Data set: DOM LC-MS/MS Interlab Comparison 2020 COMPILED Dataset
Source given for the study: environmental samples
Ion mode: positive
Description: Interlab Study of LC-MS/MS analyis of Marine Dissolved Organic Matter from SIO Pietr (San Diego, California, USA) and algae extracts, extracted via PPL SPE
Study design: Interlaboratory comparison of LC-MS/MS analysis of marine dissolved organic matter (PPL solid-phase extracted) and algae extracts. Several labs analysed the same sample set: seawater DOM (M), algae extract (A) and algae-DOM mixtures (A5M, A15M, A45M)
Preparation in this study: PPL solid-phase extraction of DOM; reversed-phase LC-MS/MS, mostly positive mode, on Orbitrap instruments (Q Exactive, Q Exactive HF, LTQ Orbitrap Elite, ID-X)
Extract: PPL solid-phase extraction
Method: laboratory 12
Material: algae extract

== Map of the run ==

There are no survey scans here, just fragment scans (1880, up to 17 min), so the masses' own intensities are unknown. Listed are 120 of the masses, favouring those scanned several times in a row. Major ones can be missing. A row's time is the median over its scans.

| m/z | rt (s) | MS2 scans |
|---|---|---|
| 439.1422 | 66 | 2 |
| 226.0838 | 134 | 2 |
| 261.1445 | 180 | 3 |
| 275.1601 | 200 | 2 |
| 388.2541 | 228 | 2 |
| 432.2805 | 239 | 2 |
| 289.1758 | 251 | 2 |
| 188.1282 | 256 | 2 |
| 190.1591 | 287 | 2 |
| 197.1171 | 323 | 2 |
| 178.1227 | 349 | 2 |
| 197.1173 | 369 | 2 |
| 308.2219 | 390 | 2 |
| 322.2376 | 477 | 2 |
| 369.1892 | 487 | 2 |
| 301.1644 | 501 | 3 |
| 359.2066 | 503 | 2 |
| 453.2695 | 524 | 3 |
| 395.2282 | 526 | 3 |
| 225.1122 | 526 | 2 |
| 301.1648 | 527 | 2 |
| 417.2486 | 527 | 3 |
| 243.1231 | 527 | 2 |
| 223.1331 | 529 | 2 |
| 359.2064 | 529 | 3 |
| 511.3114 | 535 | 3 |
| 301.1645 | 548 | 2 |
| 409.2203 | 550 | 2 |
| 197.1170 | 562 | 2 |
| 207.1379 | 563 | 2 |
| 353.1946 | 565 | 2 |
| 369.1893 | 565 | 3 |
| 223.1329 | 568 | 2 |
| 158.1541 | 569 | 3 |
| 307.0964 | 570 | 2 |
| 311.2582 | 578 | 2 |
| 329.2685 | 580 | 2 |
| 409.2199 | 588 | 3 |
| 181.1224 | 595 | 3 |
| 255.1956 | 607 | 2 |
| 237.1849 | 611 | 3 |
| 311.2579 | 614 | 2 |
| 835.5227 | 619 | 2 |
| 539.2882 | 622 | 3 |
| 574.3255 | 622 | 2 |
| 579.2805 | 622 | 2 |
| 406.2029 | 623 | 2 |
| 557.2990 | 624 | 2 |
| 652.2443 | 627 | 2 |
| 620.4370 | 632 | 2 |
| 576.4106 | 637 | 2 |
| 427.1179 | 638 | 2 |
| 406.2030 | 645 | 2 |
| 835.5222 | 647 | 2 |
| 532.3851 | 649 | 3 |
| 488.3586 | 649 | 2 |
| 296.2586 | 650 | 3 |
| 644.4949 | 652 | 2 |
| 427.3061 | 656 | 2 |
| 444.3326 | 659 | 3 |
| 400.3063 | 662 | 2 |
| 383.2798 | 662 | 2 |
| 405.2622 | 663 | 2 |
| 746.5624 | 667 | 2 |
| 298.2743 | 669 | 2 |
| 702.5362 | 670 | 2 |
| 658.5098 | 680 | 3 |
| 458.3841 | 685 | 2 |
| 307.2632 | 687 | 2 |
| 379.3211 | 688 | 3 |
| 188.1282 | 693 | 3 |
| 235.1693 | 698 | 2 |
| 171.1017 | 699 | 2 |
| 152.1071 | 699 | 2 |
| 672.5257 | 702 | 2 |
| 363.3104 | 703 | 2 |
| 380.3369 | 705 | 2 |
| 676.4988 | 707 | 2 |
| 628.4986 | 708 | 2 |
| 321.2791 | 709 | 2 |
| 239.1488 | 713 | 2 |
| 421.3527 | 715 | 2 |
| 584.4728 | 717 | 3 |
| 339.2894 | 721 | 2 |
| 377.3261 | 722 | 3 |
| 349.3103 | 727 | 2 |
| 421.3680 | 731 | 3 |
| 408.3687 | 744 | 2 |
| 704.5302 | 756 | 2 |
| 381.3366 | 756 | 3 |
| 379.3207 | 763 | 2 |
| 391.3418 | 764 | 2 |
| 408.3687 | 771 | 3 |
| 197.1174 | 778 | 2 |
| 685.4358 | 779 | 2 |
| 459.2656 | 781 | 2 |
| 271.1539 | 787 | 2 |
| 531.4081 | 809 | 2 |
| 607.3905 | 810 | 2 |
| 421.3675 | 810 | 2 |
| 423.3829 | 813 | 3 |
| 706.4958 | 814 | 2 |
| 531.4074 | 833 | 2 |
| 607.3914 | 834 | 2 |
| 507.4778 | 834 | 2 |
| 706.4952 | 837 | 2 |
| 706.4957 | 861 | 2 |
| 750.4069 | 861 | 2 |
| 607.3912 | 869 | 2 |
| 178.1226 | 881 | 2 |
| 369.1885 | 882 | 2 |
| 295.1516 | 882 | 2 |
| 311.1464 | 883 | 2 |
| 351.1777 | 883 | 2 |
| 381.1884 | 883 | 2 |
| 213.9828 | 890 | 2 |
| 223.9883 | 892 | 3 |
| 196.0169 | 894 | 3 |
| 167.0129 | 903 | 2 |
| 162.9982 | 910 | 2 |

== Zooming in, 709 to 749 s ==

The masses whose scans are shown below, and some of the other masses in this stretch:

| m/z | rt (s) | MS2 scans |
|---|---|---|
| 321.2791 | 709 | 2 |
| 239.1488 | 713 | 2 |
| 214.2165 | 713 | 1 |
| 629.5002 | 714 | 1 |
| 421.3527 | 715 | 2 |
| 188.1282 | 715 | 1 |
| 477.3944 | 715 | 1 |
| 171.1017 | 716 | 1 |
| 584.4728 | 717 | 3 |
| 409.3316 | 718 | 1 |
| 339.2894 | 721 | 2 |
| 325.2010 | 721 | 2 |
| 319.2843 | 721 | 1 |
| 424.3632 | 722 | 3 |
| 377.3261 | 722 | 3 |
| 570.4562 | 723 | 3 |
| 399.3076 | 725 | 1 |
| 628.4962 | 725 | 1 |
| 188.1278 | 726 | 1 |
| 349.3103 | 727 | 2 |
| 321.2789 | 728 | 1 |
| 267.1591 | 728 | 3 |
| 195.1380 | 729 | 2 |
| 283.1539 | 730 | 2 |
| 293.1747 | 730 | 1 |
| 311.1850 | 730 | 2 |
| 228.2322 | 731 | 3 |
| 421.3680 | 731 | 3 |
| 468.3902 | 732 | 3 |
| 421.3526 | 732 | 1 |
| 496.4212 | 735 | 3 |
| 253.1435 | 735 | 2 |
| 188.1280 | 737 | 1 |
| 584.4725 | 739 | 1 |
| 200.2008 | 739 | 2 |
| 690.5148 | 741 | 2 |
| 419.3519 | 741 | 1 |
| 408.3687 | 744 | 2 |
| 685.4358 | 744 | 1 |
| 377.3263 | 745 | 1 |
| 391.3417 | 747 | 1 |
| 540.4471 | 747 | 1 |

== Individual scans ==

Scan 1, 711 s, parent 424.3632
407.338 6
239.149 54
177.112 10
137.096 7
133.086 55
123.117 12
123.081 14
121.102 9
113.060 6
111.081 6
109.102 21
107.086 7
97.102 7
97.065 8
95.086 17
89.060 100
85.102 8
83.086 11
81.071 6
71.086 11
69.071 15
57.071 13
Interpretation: [M+NH4]+ of C22H46O6; probably Laureth-5, CCCCCCCCCCCCOCCOCCOCCOCCOCCO or a near isomer. Likely class: Organooxygen compounds.
Ranked candidates for C22H46O6 [M+NH4]+:
  Laureth-5, CCCCCCCCCCCCOCCOCCOCCOCCOCCO: 18%
  CCCCCCCCCCC(C)OCCOCCOCCOCCOCCO: 8%
  CCCCCCCCCC(CC)OCCOCCOCCOCCOCCO: 5%
  not listed: 69%
Peak assignments:
  57.071 C4H9+
  69.071 C5H9+
  71.086 C5H11+
  81.071 C6H9+
  83.086 C6H11+
  85.102 C6H13+
  95.086 C7H11+
  97.065 C6H9O+
  97.102 C7H13+
  107.086 C8H11+
  109.102 C8H13+
  111.081 C7H11O+
  113.060 C6H9O2+
  239.149 C10H23O6+
  407.338 C22H47O6+

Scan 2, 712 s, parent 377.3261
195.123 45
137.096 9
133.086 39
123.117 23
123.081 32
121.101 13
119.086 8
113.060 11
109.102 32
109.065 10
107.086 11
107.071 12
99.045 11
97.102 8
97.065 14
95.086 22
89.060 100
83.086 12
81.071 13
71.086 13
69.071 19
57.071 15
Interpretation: Tentatively 2-[2-[2-(2-tridecoxyethoxy)ethoxy]ethoxy]ethanol, CCCCCCCCCCCCCOCCOCCOCCOCCO or a related isomer (C21H44O5, [M+H]+). Likely class: Organooxygen compounds. This scan alone may not settle the call.
Peak assignments:
  57.071 C4H9+
  69.071 C5H9+
  71.086 C5H11+
  81.071 C6H9+
  83.086 C6H11+
  95.086 C7H11+
  97.065 C6H9O+
  97.102 C7H13+
  99.045 C5H7O2+
  107.071 C4H11O3+
  107.086 C8H11+
  109.065 C7H9O+
  109.102 C8H13+
  113.060 C6H9O2+
  119.086 C9H11+
  195.123 C8H19O5+

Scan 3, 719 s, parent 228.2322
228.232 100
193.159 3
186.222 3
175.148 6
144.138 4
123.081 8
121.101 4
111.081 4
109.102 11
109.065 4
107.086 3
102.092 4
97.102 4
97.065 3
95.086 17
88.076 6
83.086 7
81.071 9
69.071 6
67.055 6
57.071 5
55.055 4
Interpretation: Ion formula probably C14H30NO+.
Ranked candidates for C14H29NO [M+H]+:
  Tetradecanamide, CCCCCCCCCCCCCC(N)=O: 7%
  not listed: 93%
Peak assignments:
  55.055 C4H7+
  57.071 C4H9+
  67.055 C5H7+
  69.071 C5H9+
  81.071 C6H9+
  83.086 C6H11+
  88.076 C4H10NO+
  95.086 C7H11+
  97.065 C6H9O+
  97.102 C7H13+
  102.092 C5H12NO+
  107.086 C8H11+
  109.102 C8H13+
  111.081 C7H11O+
  144.138 C8H18NO+
  186.222 C12H28N+
  228.232 precursor

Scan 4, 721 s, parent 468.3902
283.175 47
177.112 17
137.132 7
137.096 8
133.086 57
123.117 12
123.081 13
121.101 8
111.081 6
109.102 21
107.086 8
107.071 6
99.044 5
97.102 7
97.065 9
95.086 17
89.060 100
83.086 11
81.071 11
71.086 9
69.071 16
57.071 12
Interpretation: Ion C24H54NO7+, likely [M+NH4]+ of C24H50O7; structure open.
Ranked candidates for C24H50O7 [M+NH4]+:
  Hexaethylene glycol monododecyl ether, CCCCCCCCCCCCOCCOCCOCCOCCOCCOCCO: 30%
  not listed: 70%
Peak assignments:
  57.071 C4H9+
  69.071 C5H9+
  71.086 C5H11+
  81.071 C6H9+
  83.086 C6H11+
  95.086 C7H11+
  97.065 C6H9O+
  97.102 C7H13+
  99.044 C5H7O2+
  107.071 C4H11O3+
  107.086 C8H11+
  109.102 C8H13+
  111.081 C7H11O+
  137.132 C10H17+
  283.175 C12H27O7+

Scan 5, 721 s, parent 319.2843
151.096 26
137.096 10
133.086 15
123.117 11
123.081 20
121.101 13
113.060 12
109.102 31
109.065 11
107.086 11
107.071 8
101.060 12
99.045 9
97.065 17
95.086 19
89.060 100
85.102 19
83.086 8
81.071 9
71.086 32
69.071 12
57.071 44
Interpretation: Ion C18H39O4+, likely [M+H]+ of C18H38O4; structure open. Likely class: Organooxygen compounds.
Ranked candidates for C18H38O4 [M+H]+:
  Triethylene Glycol Monododecyl Ether, CCCCCCCCCCCCOCCOCCOCCO: 20%
  not listed: 80%
Peak assignments:
  57.071 C4H9+
  69.071 C5H9+
  71.086 C5H11+
  81.071 C6H9+
  83.086 C6H11+
  85.102 C6H13+
  95.086 C7H11+
  97.065 C6H9O+
  99.045 C5H7O2+
  101.060 C5H9O2+
  107.071 C4H11O3+
  107.086 C8H11+
  109.065 C7H9O+
  109.102 C8H13+
  113.060 C6H9O2+
  151.096 C6H15O4+

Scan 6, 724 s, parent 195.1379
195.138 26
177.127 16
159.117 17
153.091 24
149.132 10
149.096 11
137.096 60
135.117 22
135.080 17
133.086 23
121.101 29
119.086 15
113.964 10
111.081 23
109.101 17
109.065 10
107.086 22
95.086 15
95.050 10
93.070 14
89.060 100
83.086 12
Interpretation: Ion C12H19O2+, likely [M+H]+ of C12H18O2; structure open.
Peak assignments:
  83.086 C6H11+
  93.070 C7H9+
  95.050 C6H7O+
  95.086 C7H11+
  107.086 C8H11+
  109.065 C7H9O+
  109.101 C8H13+
  111.081 C7H11O+
  119.086 C9H11+
  135.080 C9H11O+
  149.096 C10H13O+
  149.132 C11H17+
  153.091 C9H13O2+
  159.117 C12H15+
  177.127 C12H17O+
  195.138 precursor

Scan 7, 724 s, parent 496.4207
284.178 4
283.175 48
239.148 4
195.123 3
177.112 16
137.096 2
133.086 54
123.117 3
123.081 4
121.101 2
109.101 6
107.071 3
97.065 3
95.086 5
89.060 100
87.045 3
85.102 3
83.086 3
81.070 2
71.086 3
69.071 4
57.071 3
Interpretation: Ion C26H58NO7+, likely [M+NH4]+ of C26H54O7; structure open.
Peak assignments:
  95.086 C7H11+
  109.101 C8H13+
  283.175 C12H27O7+

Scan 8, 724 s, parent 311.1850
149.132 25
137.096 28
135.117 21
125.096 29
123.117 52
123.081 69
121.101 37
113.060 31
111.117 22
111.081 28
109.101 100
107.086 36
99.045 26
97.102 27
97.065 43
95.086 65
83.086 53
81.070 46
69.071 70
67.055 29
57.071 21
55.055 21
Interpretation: Losses from the precursor: C6H10O5 to 149.132. Tentative formulas, best first: C17H27O5+ 0.73. Under C17H27O5+: peaks explained: 149.132 C11H17+, 113.060 C6H9O2+, 111.117 C8H15+, 111.081 C7H11O+, 109.101 C8H13+, 107.086 C8H11+, 99.045 C5H7O2+, 97.102 C7H13+, 97.065 C6H9O+, 95.086 C7H11+, 83.086 C6H11+, 81.070 C6H9+, 69.071 C5H9+, 67.055 C5H7+, 57.071 C4H9+, 55.055 C4H7+. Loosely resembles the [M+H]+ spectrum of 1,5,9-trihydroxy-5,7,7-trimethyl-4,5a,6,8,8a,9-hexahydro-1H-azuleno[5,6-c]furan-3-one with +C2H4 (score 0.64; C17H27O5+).

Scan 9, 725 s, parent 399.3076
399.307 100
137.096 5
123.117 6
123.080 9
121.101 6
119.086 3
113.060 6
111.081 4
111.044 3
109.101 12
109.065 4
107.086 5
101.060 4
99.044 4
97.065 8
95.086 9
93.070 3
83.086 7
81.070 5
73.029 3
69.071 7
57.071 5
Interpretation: This mass peaks at the same time as that of scan 2, and the two masses fit one molecule, C21H44O5, as [M+H]+ there and [M+Na]+ here. The ion is then C21H44NaO5+.
Peak assignments:
  57.071 C4H9+
  69.071 C5H9+
  73.029 C3H5O2+
  81.070 C6H9+
  83.086 C6H11+
  93.070 C7H9+
  95.086 C7H11+
  97.065 C6H9O+
  99.044 C5H7O2+
  101.060 C5H9O2+
  107.086 C8H11+
  109.065 C7H9O+
  109.101 C8H13+
  111.044 C6H7O2+
  111.081 C7H11O+
  113.060 C6H9O2+
  119.086 C9H11+
  399.307 precursor

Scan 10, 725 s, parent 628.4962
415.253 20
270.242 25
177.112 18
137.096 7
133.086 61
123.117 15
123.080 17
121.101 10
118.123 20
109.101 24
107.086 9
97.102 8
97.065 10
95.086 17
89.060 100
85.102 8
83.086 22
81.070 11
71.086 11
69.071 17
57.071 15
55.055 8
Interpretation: By mass alone: 118.123 C6H16NO+, 109.101 C8H13+, 107.086 C8H11+, 97.102 C7H13+, 95.086 C7H11+, 89.060 C4H9O2+, 85.102 C6H13+, 83.086 C6H11+, 81.070 C6H9+, 71.086 C5H11+, 69.071 C5H9+, 57.071 C4H9+, 55.055 C4H7+. Possible markers: 89.060 (polyethylene glycol unit).

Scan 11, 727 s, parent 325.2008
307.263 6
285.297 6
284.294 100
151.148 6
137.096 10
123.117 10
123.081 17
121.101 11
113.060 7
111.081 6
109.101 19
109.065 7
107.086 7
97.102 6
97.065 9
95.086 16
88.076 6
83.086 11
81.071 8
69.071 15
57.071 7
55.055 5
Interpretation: Ion formula probably C18H29O5+. This spectrum alone may not be enough to confirm it. Much of the strong signal is not assigned to this ion.

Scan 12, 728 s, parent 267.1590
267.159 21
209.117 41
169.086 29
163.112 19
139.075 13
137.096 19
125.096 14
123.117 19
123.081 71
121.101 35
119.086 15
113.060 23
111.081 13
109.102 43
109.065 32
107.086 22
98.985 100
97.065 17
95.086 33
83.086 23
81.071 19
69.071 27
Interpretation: The ion is C15H23O4+.
Peak assignments:
  69.071 C5H9+
  81.071 C6H9+
  83.086 C6H11+
  95.086 C7H11+
  97.065 C6H9O+
  107.086 C8H11+
  109.065 C7H9O+
  109.102 C8H13+
  111.081 C7H11O+
  113.060 C6H9O2+
  119.086 C9H11+
  139.075 C8H11O2+
  163.112 C11H15O+
  169.086 C9H13O3+
  209.117 C12H17O3+
  267.159 precursor

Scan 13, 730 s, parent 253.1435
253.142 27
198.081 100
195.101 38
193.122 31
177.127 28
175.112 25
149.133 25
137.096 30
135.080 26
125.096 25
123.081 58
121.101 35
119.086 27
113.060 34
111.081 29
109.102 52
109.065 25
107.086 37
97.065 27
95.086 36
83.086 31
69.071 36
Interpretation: Ion C14H21O4+, likely [M+H]+ of C14H20O4; structure open.
Ranked candidates for C14H20O4 [M+H]+:
  CC1=COC2OC3(C)CCC4CCCC1C42OO3: 11%
  Talaperoxide d, CC1(C)CCC(=O)C2(C)OOC3CC12CCC3=O: 3%
  not listed: 86%
Peak assignments:
  69.071 C5H9+
  83.086 C6H11+
  95.086 C7H11+
  97.065 C6H9O+
  107.086 C8H11+
  109.065 C7H9O+
  109.102 C8H13+
  111.081 C7H11O+
  113.060 C6H9O2+
  119.086 C9H11+
  135.080 C9H11O+
  149.133 C11H17+
  175.112 C12H15O+
  177.127 C12H17O+
  193.122 C12H17O2+
  195.101 C11H15O3+
  253.142 precursor

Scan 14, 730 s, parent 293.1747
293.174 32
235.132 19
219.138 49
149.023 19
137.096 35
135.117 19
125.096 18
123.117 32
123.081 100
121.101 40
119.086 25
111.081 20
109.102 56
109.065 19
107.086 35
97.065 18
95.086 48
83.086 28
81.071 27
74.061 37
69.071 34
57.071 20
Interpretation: Ion C17H25O4+, likely [M+H]+ of C17H24O4; structure open.
Peak assignments:
  57.071 C4H9+
  69.071 C5H9+
  81.071 C6H9+
  83.086 C6H11+
  95.086 C7H11+
  97.065 C6H9O+
  107.086 C8H11+
  109.065 C7H9O+
  109.102 C8H13+
  111.081 C7H11O+
  119.086 C9H11+
  149.023 C8H5O3+
  219.138 C14H19O2+
  293.174 precursor

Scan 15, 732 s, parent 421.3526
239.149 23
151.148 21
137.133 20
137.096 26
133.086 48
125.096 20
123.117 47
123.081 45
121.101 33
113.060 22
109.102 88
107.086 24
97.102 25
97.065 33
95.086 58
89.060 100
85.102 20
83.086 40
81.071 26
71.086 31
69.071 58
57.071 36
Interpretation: Ion formula probably C23H49O6+. This ion alone may not settle the call.
Peak assignments:
  57.071 C4H9+
  69.071 C5H9+
  71.086 C5H11+
  81.071 C6H9+
  83.086 C6H11+
  85.102 C6H13+
  95.086 C7H11+
  97.065 C6H9O+
  97.102 C7H13+
  107.086 C8H11+
  109.102 C8H13+
  113.060 C6H9O2+
  137.133 C10H17+
  151.148 C11H19+
  239.149 C10H23O6+

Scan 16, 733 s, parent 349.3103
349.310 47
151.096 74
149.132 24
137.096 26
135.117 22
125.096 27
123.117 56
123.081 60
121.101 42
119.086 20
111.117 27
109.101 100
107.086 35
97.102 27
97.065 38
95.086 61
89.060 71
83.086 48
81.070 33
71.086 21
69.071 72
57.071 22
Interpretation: The ion is C23H41O2+.
Peak assignments:
  57.071 C4H9+
  69.071 C5H9+
  71.086 C5H11+
  81.070 C6H9+
  83.086 C6H11+
  95.086 C7H11+
  97.065 C6H9O+
  97.102 C7H13+
  107.086 C8H11+
  109.101 C8H13+
  111.117 C8H15+
  119.086 C9H11+
  149.132 C11H17+
  349.310 precursor

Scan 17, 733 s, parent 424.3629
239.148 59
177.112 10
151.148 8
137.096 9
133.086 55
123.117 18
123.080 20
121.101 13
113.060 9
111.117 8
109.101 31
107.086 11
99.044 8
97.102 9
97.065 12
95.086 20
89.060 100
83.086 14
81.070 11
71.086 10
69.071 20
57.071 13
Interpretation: By mass alone: 151.148 C11H19+, 111.117 C8H15+, 109.101 C8H13+, 107.086 C8H11+, 97.102 C7H13+, 95.086 C7H11+, 89.060 C4H9O2+, 83.086 C6H11+, 81.070 C6H9+, 71.086 C5H11+, 69.071 C5H9+, 57.071 C4H9+. Possible markers: 89.060 (polyethylene glycol unit).

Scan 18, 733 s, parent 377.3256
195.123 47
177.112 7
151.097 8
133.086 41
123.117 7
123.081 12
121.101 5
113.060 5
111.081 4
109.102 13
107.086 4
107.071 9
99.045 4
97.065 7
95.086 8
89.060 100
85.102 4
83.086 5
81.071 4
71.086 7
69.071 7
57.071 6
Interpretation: Tentatively 2-[2-[2-(2-tridecoxyethoxy)ethoxy]ethoxy]ethanol, CCCCCCCCCCCCCOCCOCCOCCOCCO or a related isomer (C21H44O5, [M+H]+). Likely class: Organooxygen compounds.
Peak assignments:
  57.071 C4H9+
  69.071 C5H9+
  71.086 C5H11+
  81.071 C6H9+
  83.086 C6H11+
  95.086 C7H11+
  97.065 C6H9O+
  99.045 C5H7O2+
  107.071 C4H11O3+
  107.086 C8H11+
  109.102 C8H13+
  113.060 C6H9O2+
  151.097 C6H15O4+
  195.123 C8H19O5+

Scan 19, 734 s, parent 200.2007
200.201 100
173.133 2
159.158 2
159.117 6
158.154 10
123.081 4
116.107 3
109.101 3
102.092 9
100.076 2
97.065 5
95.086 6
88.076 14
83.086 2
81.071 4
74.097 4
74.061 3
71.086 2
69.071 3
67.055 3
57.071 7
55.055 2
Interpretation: Ion C12H26NO+, likely [M+H]+ of C12H25NO; structure open.
Peak assignments:
  55.055 C4H7+
  57.071 C4H9+
  67.055 C5H7+
  69.071 C5H9+
  71.086 C5H11+
  74.061 C3H8NO+
  74.097 C4H12N+
  81.071 C6H9+
  83.086 C6H11+
  88.076 C4H10NO+
  95.086 C7H11+
  97.065 C6H9O+
  100.076 C5H10NO+
  102.092 C5H12NO+
  109.101 C8H13+
  116.107 C6H14NO+
  158.154 C9H20NO+
  200.201 precursor

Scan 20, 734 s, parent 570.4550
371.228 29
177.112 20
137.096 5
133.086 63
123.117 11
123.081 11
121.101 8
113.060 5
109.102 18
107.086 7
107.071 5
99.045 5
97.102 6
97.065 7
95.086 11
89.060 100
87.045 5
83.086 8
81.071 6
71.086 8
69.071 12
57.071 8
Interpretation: Ion C29H64NO9+, likely [M+NH4]+ of C29H60O9; structure open. This scan alone may not settle the call.
Ranked candidates for C29H60O9 [M+NH4]+:
  CCCCCCCCCCCC(C)OCCOCCOCCOCCOCCOCCOCCOCCO: 19%
  CCCCCCCCCCCCCOCCOCCOCCOCCOCCOCCOCCOCCO: 10%
  CCCCCCCCCCC(CC)OCCOCCOCCOCCOCCOCCOCCOCCO (in silico): 3%
  not listed: 68%
Peak assignments:
  57.071 C4H9+
  69.071 C5H9+
  71.086 C5H11+
  81.071 C6H9+
  83.086 C6H11+
  87.045 C4H7O2+
  89.060 C4H9O2+
  95.086 C7H11+
  97.065 C6H9O+
  97.102 C7H13+
  99.045 C5H7O2+
  107.071 C4H11O3+
  107.086 C8H11+
  109.102 C8H13+
  113.060 C6H9O2+
  177.112 C8H17O4+
  371.228 C16H35O9+

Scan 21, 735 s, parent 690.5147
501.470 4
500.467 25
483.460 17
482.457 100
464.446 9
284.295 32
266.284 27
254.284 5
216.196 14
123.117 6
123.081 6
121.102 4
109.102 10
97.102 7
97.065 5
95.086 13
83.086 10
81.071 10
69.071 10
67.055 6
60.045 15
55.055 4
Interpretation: Probably HexCer 31:1;O4, C37H71NO10, as [M+H]+.
Peak assignments:
  55.055 C4H7+
  60.045 C2H6NO+
  67.055 C5H7+
  69.071 C5H9+
  81.071 C6H9+
  83.086 C6H11+
  95.086 C7H11+
  97.065 C6H9O+
  97.102 C7H13+
  109.102 C8H13+
  216.196 C12H26NO2+
  254.284 C17H36N+
  266.284 C18H36N+
  284.295 C18H38NO+
  464.446 C30H58NO2+
  482.457 C30H60NO3+
  500.467 C30H62NO4+

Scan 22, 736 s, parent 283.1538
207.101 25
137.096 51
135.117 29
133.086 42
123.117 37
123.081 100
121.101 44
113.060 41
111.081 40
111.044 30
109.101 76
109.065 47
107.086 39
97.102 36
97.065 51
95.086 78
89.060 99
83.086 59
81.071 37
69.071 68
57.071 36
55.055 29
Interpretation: Ion C15H23O5+, likely [M+H]+ of C15H22O5; structure open.
Peak assignments:
  55.055 C4H7+
  57.071 C4H9+
  69.071 C5H9+
  81.071 C6H9+
  83.086 C6H11+
  89.060 C4H9O2+
  95.086 C7H11+
  97.065 C6H9O+
  97.102 C7H13+
  107.086 C8H11+
  109.065 C7H9O+
  109.101 C8H13+
  111.044 C6H7O2+
  111.081 C7H11O+
  113.060 C6H9O2+
  207.101 C12H15O3+

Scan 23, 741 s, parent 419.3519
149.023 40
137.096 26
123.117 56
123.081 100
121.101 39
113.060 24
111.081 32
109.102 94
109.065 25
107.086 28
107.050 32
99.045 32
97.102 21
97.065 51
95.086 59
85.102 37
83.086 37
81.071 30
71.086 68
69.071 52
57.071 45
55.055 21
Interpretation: The ion is C27H47O3+.
Peak assignments:
  55.055 C4H7+
  57.071 C4H9+
  69.071 C5H9+
  71.086 C5H11+
  81.071 C6H9+
  83.086 C6H11+
  85.102 C6H13+
  95.086 C7H11+
  97.065 C6H9O+
  97.102 C7H13+
  99.045 C5H7O2+
  107.050 C7H7O+
  107.086 C8H11+
  109.065 C7H9O+
  109.102 C8H13+
  111.081 C7H11O+
  113.060 C6H9O2+

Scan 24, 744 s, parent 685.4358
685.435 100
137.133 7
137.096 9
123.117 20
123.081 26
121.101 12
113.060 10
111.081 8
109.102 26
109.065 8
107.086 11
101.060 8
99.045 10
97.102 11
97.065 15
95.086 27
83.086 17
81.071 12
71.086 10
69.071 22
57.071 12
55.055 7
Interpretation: [M+Na]+ of C42H63O4P, probably Tris(2,4-di-tert-butylphenyl)phosphate, CC(C)(C)c1ccc(OP(=O)(Oc2ccc(C(C)(C)C)cc2C(C)(C)C)Oc2ccc(C(C)(C)C)cc2C(C)(C)C)c(C(C)(C)C)c1. Likely class: Organic phosphoric acids and derivatives. This ion alone may not settle the call.
Peak assignments:
  55.055 C4H7+
  57.071 C4H9+ from *C(C)(C)C
  69.071 C5H9+
  71.086 C5H11+
  81.071 C6H9+
  83.086 C6H11+
  95.086 C7H11+
  97.065 C6H9O+
  97.102 C7H13+
  107.086 C8H11+
  109.065 C7H9O+
  109.102 C8H13+
  111.081 C7H11O+
  137.133 C10H17+
  685.435 precursor

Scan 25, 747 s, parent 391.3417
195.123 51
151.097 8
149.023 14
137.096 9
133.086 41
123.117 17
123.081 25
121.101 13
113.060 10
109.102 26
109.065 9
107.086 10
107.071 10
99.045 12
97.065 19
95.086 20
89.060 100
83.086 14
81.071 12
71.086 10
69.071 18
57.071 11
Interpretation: Ion C22H47O5+, likely [M+H]+ of C22H46O5; structure open. Likely class: Organooxygen compounds.
Ranked candidates for C22H46O5 [M+H]+:
  2-[2-[2-(2-tetradecoxyethoxy)ethoxy]ethoxy]ethanol, CCCCCCCCCCCCCCOCCOCCOCCOCCO: 37%
  not listed: 63%
Peak assignments:
  57.071 C4H9+
  69.071 C5H9+
  71.086 C5H11+
  81.071 C6H9+
  83.086 C6H11+
  95.086 C7H11+
  97.065 C6H9O+
  99.045 C5H7O2+
  107.071 C4H11O3+
  107.086 C8H11+
  109.065 C7H9O+
  109.102 C8H13+
  113.060 C6H9O2+
  151.097 C6H15O4+
  195.123 C8H19O5+

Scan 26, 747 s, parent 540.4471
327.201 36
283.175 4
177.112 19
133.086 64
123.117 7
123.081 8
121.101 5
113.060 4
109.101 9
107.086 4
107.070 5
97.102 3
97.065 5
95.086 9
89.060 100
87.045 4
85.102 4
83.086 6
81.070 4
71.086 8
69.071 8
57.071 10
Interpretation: Tentatively CCCCCCCCCCCCCCOCCOCCOCCOCCOCCOCCOCCO or a related isomer (C28H58O8, [M+NH4]+). Likely class: Organooxygen compounds.
Peak assignments:
  57.071 C4H9+
  69.071 C5H9+
  71.086 C5H11+
  83.086 C6H11+
  85.102 C6H13+
  95.086 C7H11+
  97.065 C6H9O+
  107.070 C4H11O3+
  109.101 C8H13+
  327.201 C14H31O8+

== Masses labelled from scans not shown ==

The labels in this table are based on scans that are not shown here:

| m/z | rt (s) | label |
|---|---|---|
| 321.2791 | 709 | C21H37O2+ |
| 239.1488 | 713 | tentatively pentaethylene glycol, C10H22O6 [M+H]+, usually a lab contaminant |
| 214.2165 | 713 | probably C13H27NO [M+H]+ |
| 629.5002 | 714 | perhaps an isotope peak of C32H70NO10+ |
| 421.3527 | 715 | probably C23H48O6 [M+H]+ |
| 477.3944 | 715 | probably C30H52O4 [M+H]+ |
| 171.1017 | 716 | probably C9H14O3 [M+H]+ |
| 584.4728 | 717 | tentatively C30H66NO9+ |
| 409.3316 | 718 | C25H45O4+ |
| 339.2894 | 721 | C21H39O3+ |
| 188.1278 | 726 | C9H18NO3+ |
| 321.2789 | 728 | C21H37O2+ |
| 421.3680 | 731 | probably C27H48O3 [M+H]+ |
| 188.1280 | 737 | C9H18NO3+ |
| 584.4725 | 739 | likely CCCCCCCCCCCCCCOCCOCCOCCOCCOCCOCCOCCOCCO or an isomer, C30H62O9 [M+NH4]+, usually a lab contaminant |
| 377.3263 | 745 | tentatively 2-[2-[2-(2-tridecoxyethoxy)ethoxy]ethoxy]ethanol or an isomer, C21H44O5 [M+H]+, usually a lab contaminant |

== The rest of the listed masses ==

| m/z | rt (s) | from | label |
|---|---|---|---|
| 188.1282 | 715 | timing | probably [M+NH4]+ of the molecule that gives 171.1017 (C9H14O3) |
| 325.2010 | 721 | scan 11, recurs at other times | tentatively C18H29O5+ (the spectrum may be mixed) (perhaps background, or a peak's tail) |
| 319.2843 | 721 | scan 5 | probably C18H38O4 [M+H]+ |
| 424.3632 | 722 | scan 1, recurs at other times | likely Laureth-5 or an isomer, C22H46O6 [M+NH4]+, usually a lab contaminant (perhaps background, or a peak's tail) |
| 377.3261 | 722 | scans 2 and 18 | tentatively 2-[2-[2-(2-tridecoxyethoxy)ethoxy]ethoxy]ethanol or an isomer, C21H44O5 [M+H]+, usually a lab contaminant |
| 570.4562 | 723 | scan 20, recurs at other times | probably C29H60O9 [M+NH4]+ (perhaps background, or a peak's tail) |
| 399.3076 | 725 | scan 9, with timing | probably [M+Na]+ of the molecule that gives 377.3261 (C21H44O5), usually a lab contaminant |
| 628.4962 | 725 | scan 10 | unknown |
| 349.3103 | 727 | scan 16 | C23H41O2+ |
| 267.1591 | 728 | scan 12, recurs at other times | C15H23O4+ (perhaps background, or a peak's tail) |
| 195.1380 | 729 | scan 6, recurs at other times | probably C12H18O2 [M+H]+ (perhaps background, or a peak's tail) |
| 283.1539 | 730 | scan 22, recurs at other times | probably C15H22O5 [M+H]+ (perhaps background, or a peak's tail) |
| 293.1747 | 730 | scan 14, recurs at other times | probably C17H24O4 [M+H]+ (perhaps background, or a peak's tail) |
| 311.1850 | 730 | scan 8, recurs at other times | unknown (perhaps background, or a peak's tail) |
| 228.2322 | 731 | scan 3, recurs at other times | tentatively C14H30NO+ (perhaps background, or a peak's tail) |
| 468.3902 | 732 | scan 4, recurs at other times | probably C24H50O7 [M+NH4]+ (perhaps background, or a peak's tail) |
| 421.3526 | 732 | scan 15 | tentatively C23H49O6+ |
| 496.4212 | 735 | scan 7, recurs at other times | probably C26H54O7 [M+NH4]+ (perhaps background, or a peak's tail) |
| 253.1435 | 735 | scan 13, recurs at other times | probably C14H20O4 [M+H]+ (perhaps background, or a peak's tail) |
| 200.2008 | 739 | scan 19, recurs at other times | probably C12H25NO [M+H]+ (perhaps background, or a peak's tail) |
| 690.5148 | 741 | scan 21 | likely HexCer 31:1;O4, C37H71NO10 [M+H]+ |
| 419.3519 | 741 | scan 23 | C27H47O3+ |
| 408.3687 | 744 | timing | probably [M+NH4]+ of the molecule that gives 391.3417 (C22H46O5) |
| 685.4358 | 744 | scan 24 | likely Tris(2,4-di-tert-butylphenyl)phosphate, C42H63O4P [M+Na]+, usually a lab contaminant |
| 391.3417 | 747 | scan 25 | probably C22H46O5 [M+H]+ |
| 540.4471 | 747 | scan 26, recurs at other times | tentatively CCCCCCCCCCCCCCOCCOCCOCCOCCOCCOCCOCCO or an isomer, C28H58O8 [M+NH4]+, usually a lab contaminant (perhaps background, or a peak's tail) |

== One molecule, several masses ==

- At 716 s, 2 masses probably come from one molecule, C9H14O3: 171.1017 [M+H]+ and 188.1282 [M+NH4]+.
- At 722 s, 2 masses probably come from one molecule, tentatively 2-[2-[2-(2-tridecoxyethoxy)ethoxy]ethoxy]ethanol or an isomer (C21H44O5), usually a lab contaminant: 377.3261 [M+H]+ and 399.3076 [M+Na]+.
- At 747 s, 2 masses probably come from one molecule, C22H46O5: 391.3417 [M+H]+ and 408.3687 [M+NH4]+.